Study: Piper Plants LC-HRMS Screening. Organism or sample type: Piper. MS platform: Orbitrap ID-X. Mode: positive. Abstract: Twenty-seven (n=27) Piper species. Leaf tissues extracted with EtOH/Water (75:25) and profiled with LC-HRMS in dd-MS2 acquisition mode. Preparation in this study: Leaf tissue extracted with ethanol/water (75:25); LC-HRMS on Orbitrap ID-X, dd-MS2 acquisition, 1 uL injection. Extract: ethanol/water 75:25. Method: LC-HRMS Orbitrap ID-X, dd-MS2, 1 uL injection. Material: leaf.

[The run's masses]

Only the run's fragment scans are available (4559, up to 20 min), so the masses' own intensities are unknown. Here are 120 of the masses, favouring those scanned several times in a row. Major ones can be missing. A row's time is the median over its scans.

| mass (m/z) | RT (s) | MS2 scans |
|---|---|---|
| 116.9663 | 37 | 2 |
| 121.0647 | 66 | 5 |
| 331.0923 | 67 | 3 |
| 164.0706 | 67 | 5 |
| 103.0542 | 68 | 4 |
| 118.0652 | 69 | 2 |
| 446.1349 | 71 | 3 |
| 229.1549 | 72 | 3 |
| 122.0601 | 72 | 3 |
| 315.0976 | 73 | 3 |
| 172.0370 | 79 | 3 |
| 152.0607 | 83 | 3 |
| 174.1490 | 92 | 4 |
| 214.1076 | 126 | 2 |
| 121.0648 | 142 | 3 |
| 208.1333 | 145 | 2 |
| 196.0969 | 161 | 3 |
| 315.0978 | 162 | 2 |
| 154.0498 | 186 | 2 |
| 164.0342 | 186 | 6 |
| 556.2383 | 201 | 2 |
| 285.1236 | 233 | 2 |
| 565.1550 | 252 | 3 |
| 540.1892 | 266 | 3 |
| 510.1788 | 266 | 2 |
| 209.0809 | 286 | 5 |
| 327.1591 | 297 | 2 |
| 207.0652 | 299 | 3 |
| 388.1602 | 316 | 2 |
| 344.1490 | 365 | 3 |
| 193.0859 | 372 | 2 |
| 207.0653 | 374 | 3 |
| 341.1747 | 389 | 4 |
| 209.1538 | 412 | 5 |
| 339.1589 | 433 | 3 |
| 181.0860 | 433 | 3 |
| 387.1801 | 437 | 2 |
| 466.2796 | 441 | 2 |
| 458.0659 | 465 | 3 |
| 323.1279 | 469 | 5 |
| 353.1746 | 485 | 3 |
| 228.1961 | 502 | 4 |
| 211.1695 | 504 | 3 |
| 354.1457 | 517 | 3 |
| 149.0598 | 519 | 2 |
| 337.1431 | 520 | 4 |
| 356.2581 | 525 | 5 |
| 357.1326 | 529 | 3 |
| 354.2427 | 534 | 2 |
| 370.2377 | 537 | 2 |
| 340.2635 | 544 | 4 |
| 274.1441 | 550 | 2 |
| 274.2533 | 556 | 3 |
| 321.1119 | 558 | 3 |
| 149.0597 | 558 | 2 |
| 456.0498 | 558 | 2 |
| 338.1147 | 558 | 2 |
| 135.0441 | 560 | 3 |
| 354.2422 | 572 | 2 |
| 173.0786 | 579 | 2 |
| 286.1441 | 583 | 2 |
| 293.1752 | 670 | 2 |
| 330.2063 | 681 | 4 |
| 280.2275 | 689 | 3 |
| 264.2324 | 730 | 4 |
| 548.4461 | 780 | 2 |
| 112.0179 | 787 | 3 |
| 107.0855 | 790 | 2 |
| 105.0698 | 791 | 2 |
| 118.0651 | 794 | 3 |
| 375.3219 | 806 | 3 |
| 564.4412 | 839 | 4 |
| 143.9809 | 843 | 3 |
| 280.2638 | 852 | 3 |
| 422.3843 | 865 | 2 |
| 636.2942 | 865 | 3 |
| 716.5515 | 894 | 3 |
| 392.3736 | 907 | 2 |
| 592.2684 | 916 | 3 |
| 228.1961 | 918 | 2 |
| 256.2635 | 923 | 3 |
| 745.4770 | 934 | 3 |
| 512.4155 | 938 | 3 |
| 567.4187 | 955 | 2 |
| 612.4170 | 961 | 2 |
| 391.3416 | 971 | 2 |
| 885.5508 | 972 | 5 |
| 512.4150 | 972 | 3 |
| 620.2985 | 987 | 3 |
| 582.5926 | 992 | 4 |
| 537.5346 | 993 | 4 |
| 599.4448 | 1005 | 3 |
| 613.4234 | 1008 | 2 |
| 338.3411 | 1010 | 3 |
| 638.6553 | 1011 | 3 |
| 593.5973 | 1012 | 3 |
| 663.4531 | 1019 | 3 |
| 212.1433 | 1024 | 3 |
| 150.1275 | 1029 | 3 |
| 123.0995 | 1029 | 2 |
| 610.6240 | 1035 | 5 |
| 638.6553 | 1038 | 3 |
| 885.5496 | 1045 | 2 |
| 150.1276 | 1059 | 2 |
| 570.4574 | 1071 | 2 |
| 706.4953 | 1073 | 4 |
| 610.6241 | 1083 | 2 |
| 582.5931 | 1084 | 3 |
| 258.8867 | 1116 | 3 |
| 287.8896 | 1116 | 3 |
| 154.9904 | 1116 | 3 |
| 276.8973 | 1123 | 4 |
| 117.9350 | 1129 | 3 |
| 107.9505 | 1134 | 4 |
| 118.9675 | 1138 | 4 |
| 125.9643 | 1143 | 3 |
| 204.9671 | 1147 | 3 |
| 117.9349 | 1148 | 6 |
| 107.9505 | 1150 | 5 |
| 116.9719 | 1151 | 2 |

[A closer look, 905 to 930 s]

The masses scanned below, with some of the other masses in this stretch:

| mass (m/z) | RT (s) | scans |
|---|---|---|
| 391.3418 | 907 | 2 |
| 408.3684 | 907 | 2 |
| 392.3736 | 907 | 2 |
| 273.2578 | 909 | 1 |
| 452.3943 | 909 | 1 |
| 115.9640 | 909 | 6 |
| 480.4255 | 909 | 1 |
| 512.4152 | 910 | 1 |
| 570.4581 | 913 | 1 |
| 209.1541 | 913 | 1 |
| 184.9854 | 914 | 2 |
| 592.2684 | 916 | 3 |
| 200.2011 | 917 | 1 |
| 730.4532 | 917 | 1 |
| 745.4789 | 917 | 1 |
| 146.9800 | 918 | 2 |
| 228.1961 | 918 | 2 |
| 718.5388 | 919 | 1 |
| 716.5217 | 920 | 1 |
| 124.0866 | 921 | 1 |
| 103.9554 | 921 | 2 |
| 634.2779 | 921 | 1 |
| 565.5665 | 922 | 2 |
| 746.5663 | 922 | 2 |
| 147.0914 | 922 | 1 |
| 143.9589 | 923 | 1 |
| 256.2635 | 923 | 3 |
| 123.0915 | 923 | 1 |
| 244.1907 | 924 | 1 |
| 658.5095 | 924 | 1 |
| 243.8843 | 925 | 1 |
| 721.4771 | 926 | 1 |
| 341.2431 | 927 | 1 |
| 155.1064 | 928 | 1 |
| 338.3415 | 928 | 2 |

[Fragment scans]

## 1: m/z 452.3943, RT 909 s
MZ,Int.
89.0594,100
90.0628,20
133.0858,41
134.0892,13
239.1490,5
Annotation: [M+NH4]+ of C24H50O6; a weak lead is CCCCCCCCCCCCCCOCCOCCOCCOCCOCCO or something close to it. Likely class: Organooxygen compounds.
Peak assignments:
  239.1490: C10H23O6+

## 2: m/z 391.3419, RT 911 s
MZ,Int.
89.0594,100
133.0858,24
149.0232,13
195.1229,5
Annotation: [M+H]+ of C22H46O5; probably 2-[2-[2-(2-tetradecoxyethoxy)ethoxy]ethoxy]ethanol, CCCCCCCCCCCCCCOCCOCCOCCOCCO or a near isomer. Likely class: Organooxygen compounds.
Peak assignments:
  195.1229: C8H19O5+

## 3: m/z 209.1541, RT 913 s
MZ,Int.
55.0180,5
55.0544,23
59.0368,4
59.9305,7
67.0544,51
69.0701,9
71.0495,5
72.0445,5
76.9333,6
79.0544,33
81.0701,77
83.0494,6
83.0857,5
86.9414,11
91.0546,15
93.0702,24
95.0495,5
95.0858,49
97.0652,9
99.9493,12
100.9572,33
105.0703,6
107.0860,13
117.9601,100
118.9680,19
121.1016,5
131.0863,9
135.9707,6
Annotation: Composition C13H21O2+; not identified further.
Peak assignments:
  121.1016: C9H13+ (C4H8O2 lost)
  107.0860: C8H11+
  105.0703: C8H9+
  97.0652: C6H9O+
  95.0858: C7H11+
  95.0495: C6H7O+
  93.0702: C7H9+
  91.0546: C7H7+
  83.0857: C6H11+
  83.0494: C5H7O+
  81.0701: C6H9+
  79.0544: C6H7+
  71.0495: C4H7O+
  69.0701: C5H9+
  67.0544: C5H7+
  55.0544: C4H7+
  55.0180: C3H3O+

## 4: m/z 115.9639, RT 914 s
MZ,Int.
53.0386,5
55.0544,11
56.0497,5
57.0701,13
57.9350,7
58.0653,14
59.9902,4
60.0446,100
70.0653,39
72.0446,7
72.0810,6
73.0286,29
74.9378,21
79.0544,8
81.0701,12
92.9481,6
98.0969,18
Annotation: No annotation.

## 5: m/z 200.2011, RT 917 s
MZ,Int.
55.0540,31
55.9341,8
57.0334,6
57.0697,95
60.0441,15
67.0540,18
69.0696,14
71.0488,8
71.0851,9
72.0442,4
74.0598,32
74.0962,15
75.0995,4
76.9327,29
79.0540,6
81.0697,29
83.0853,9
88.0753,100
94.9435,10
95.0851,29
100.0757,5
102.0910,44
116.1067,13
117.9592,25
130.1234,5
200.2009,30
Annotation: [M+H]+ of C12H25NO; a weak lead is Dodecanamide, CCCCCCCCCCCC(N)=O or something close to it.
Peak assignments:
  200.2009: C12H26NO+ precursor
  130.1234: C7H16NO+ (C5H10 lost)
  116.1067: C6H14NO+ (C6H12 lost)
  102.0910: C5H12NO+ (C7H14 lost)
  100.0757: C5H10NO+
  95.0851: C7H11+
  88.0753: C4H10NO+
  83.0853: C6H11+
  81.0697: C6H9+
  79.0540: C6H7+
  74.0962: C4H12N+
  74.0598: C3H8NO+
  72.0442: C3H6NO+
  71.0851: C5H11+
  71.0488: C4H7O+
  69.0696: C5H9+
  67.0540: C5H7+
  60.0441: C2H6NO+
  57.0697: C4H9+
  57.0334: C3H5O+
  55.0540: C4H7+
Ranked candidates for C12H25NO [M+H]+:
  Dodecanamide, CCCCCCCCCCCC(N)=O 0.43
  not listed 0.57

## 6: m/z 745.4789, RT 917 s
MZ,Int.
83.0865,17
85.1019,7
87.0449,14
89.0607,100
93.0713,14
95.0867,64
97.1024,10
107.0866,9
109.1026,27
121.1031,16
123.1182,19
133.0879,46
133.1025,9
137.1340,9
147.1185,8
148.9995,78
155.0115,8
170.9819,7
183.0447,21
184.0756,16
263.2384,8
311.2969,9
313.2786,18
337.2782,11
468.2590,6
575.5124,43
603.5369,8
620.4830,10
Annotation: Composition C41H71NaO8P+; not identified further. This ion alone may not settle the call.

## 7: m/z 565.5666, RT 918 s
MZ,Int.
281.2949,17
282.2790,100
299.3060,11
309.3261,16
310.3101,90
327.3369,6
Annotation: [M+H]+ of C36H72N2O2; probably N-[2-(hexadecanoylamino)ethyl]octadecanamide, CCCCCCCCCCCCCCCCCC(=O)NCCNC(=O)CCCCCCCCCCCCCCC or a near isomer. Likely class: Fatty Acyls.
Peak assignments:
  327.3369: C20H43N2O+
  310.3101: C20H40NO+
  309.3261: C20H41N2+
  299.3060: C18H39N2O+
  282.2790: C18H36NO+
  281.2949: C18H37N2+

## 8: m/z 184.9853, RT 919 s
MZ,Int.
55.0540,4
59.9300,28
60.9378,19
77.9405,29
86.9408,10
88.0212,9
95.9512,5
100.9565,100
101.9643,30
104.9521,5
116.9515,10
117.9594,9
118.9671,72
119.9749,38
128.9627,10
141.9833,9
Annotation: Reads as inorganic or metal-containing ion.

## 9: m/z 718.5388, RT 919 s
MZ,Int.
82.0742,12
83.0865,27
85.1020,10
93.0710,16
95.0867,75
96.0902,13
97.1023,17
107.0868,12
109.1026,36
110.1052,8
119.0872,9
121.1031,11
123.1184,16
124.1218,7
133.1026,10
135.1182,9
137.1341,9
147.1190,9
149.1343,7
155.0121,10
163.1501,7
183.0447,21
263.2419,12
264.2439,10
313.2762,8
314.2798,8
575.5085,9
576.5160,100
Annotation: Tentative composition C39H77NO8P+.

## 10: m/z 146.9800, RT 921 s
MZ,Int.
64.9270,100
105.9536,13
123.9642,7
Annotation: Reads as inorganic or metal-containing ion. This scan alone may not settle the call.

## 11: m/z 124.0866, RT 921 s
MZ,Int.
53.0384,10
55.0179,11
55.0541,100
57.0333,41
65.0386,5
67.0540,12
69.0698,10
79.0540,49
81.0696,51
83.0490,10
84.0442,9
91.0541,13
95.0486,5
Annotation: Ion C6H10N3+, likely [M+H]+ of C6H9N3; structure open.

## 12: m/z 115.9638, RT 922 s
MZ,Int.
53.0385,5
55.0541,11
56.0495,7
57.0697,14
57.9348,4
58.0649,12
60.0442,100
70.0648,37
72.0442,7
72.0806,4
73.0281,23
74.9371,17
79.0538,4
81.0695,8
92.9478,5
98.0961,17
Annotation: No annotation.

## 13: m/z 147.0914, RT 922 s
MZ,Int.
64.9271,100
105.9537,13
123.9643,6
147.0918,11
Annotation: Tentative composition C9H11N2+. The call may need more than this one scan. Some main peaks are unassigned, so the spectrum may be mixed.

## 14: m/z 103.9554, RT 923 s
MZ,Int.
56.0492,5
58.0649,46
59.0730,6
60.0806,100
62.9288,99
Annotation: No confident match or formula.

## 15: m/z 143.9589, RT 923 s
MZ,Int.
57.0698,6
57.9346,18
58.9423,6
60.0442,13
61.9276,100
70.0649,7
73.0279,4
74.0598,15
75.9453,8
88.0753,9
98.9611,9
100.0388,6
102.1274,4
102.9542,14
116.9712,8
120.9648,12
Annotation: Reads as inorganic or metal-containing ion.

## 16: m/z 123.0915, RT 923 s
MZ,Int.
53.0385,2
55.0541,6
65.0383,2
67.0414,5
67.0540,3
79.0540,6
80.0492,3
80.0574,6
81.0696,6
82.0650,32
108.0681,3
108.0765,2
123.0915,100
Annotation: Tentative formulas, best first: C7H11N2+ 0.88. If right, neutral C7H10N2, [M+H]+. Under C7H11N2+: assigned ions: 82.0650 C5H8N+, 81.0696 C6H9+, 80.0492 C5H6N+, 79.0540 C6H7+, 67.0540 C5H7+, 65.0383 C5H5+, 55.0541 C4H7+, 53.0385 C4H5+. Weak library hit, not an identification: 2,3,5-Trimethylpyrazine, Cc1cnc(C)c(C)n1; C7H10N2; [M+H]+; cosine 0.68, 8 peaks.

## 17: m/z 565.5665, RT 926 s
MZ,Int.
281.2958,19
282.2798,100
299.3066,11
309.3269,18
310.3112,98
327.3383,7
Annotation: Composition C36H73N2O2+; not identified further.

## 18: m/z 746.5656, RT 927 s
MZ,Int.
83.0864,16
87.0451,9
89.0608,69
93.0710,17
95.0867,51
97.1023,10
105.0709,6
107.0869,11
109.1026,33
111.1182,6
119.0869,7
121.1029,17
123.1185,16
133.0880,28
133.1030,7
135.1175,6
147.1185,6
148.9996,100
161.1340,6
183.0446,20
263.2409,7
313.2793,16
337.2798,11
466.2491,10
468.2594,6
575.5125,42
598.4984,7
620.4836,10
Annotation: Tentative composition C37H80NO13+. This scan alone may not settle the call.

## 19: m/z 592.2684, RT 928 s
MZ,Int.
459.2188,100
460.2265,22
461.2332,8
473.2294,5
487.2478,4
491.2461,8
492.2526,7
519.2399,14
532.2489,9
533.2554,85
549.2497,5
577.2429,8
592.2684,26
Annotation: Neutral losses: C5H8O4 to 460.2265. Tentative formulas, best first: C37H38NO6+ 0.33; C29H42N3O8S+ 0.08.

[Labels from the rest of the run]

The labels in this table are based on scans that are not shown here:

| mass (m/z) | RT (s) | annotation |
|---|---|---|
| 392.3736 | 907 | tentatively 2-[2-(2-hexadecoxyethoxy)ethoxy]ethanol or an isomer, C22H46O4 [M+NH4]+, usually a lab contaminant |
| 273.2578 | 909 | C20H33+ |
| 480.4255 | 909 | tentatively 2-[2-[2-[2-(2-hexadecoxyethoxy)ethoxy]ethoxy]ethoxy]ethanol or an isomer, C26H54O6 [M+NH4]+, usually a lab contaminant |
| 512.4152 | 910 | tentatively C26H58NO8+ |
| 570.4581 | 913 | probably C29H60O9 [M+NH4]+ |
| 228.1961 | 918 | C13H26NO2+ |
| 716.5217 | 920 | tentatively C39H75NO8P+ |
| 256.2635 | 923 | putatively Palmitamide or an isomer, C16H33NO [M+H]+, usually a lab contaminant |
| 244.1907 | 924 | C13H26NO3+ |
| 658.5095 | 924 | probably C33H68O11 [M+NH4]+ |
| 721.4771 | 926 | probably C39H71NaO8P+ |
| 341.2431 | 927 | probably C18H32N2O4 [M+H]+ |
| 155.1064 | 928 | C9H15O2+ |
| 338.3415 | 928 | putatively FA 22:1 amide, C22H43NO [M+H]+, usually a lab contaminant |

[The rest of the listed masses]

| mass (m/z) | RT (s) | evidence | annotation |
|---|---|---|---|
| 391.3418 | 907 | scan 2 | likely 2-[2-[2-(2-tetradecoxyethoxy)ethoxy]ethoxy]ethanol or an isomer, C22H46O5 [M+H]+, usually a lab contaminant |
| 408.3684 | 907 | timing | probably [M+NH4]+ of the molecule that gives 391.3418 (C22H46O5), usually a lab contaminant |
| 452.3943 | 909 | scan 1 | tentatively CCCCCCCCCCCCCCOCCOCCOCCOCCOCCO or an isomer, C24H50O6 [M+NH4]+, usually a lab contaminant |
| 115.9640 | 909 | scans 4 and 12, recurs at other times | unlabelled (perhaps background, or a peak's tail) |
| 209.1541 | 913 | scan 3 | C13H21O2+ |
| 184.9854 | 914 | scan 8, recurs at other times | probably an inorganic or metal-containing ion (perhaps background, or a peak's tail) |
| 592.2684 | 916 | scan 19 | unlabelled |
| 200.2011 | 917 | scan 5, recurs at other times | tentatively Dodecanamide or an isomer, C12H25NO [M+H]+, usually a lab contaminant (perhaps background, or a peak's tail) |
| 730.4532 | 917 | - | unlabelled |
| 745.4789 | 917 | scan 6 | probably C41H71NaO8P+ |
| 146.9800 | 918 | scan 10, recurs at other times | probably an inorganic or metal-containing ion (perhaps background, or a peak's tail) |
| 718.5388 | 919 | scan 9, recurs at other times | tentatively C39H77NO8P+ (perhaps background, or a peak's tail) |
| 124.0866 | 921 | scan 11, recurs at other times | probably C6H9N3 [M+H]+ (perhaps background, or a peak's tail) |
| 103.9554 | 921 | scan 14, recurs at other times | unlabelled (perhaps background, or a peak's tail) |
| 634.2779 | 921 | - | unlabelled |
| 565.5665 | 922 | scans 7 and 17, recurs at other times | likely N-[2-(hexadecanoylamino)ethyl]octadecanamide or an isomer, C36H72N2O2 [M+H]+, usually a lab contaminant (perhaps background, or a peak's tail) |
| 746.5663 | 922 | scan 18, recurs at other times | tentatively C37H80NO13+ (perhaps background, or a peak's tail) |
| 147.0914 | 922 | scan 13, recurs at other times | tentatively C9H11N2+ (the spectrum may be mixed) (perhaps background, or a peak's tail) |
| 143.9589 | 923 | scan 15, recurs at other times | probably an inorganic or metal-containing ion (perhaps background, or a peak's tail) |
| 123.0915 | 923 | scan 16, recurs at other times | unlabelled (perhaps background, or a peak's tail) |
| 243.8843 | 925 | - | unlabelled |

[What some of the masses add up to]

- At 907 s, 2 masses probably come from one molecule, likely 2-[2-[2-(2-tetradecoxyethoxy)ethoxy]ethoxy]ethanol or an isomer (C22H46O5), usually a lab contaminant: 391.3418 [M+H]+ and 408.3684 [M+NH4]+.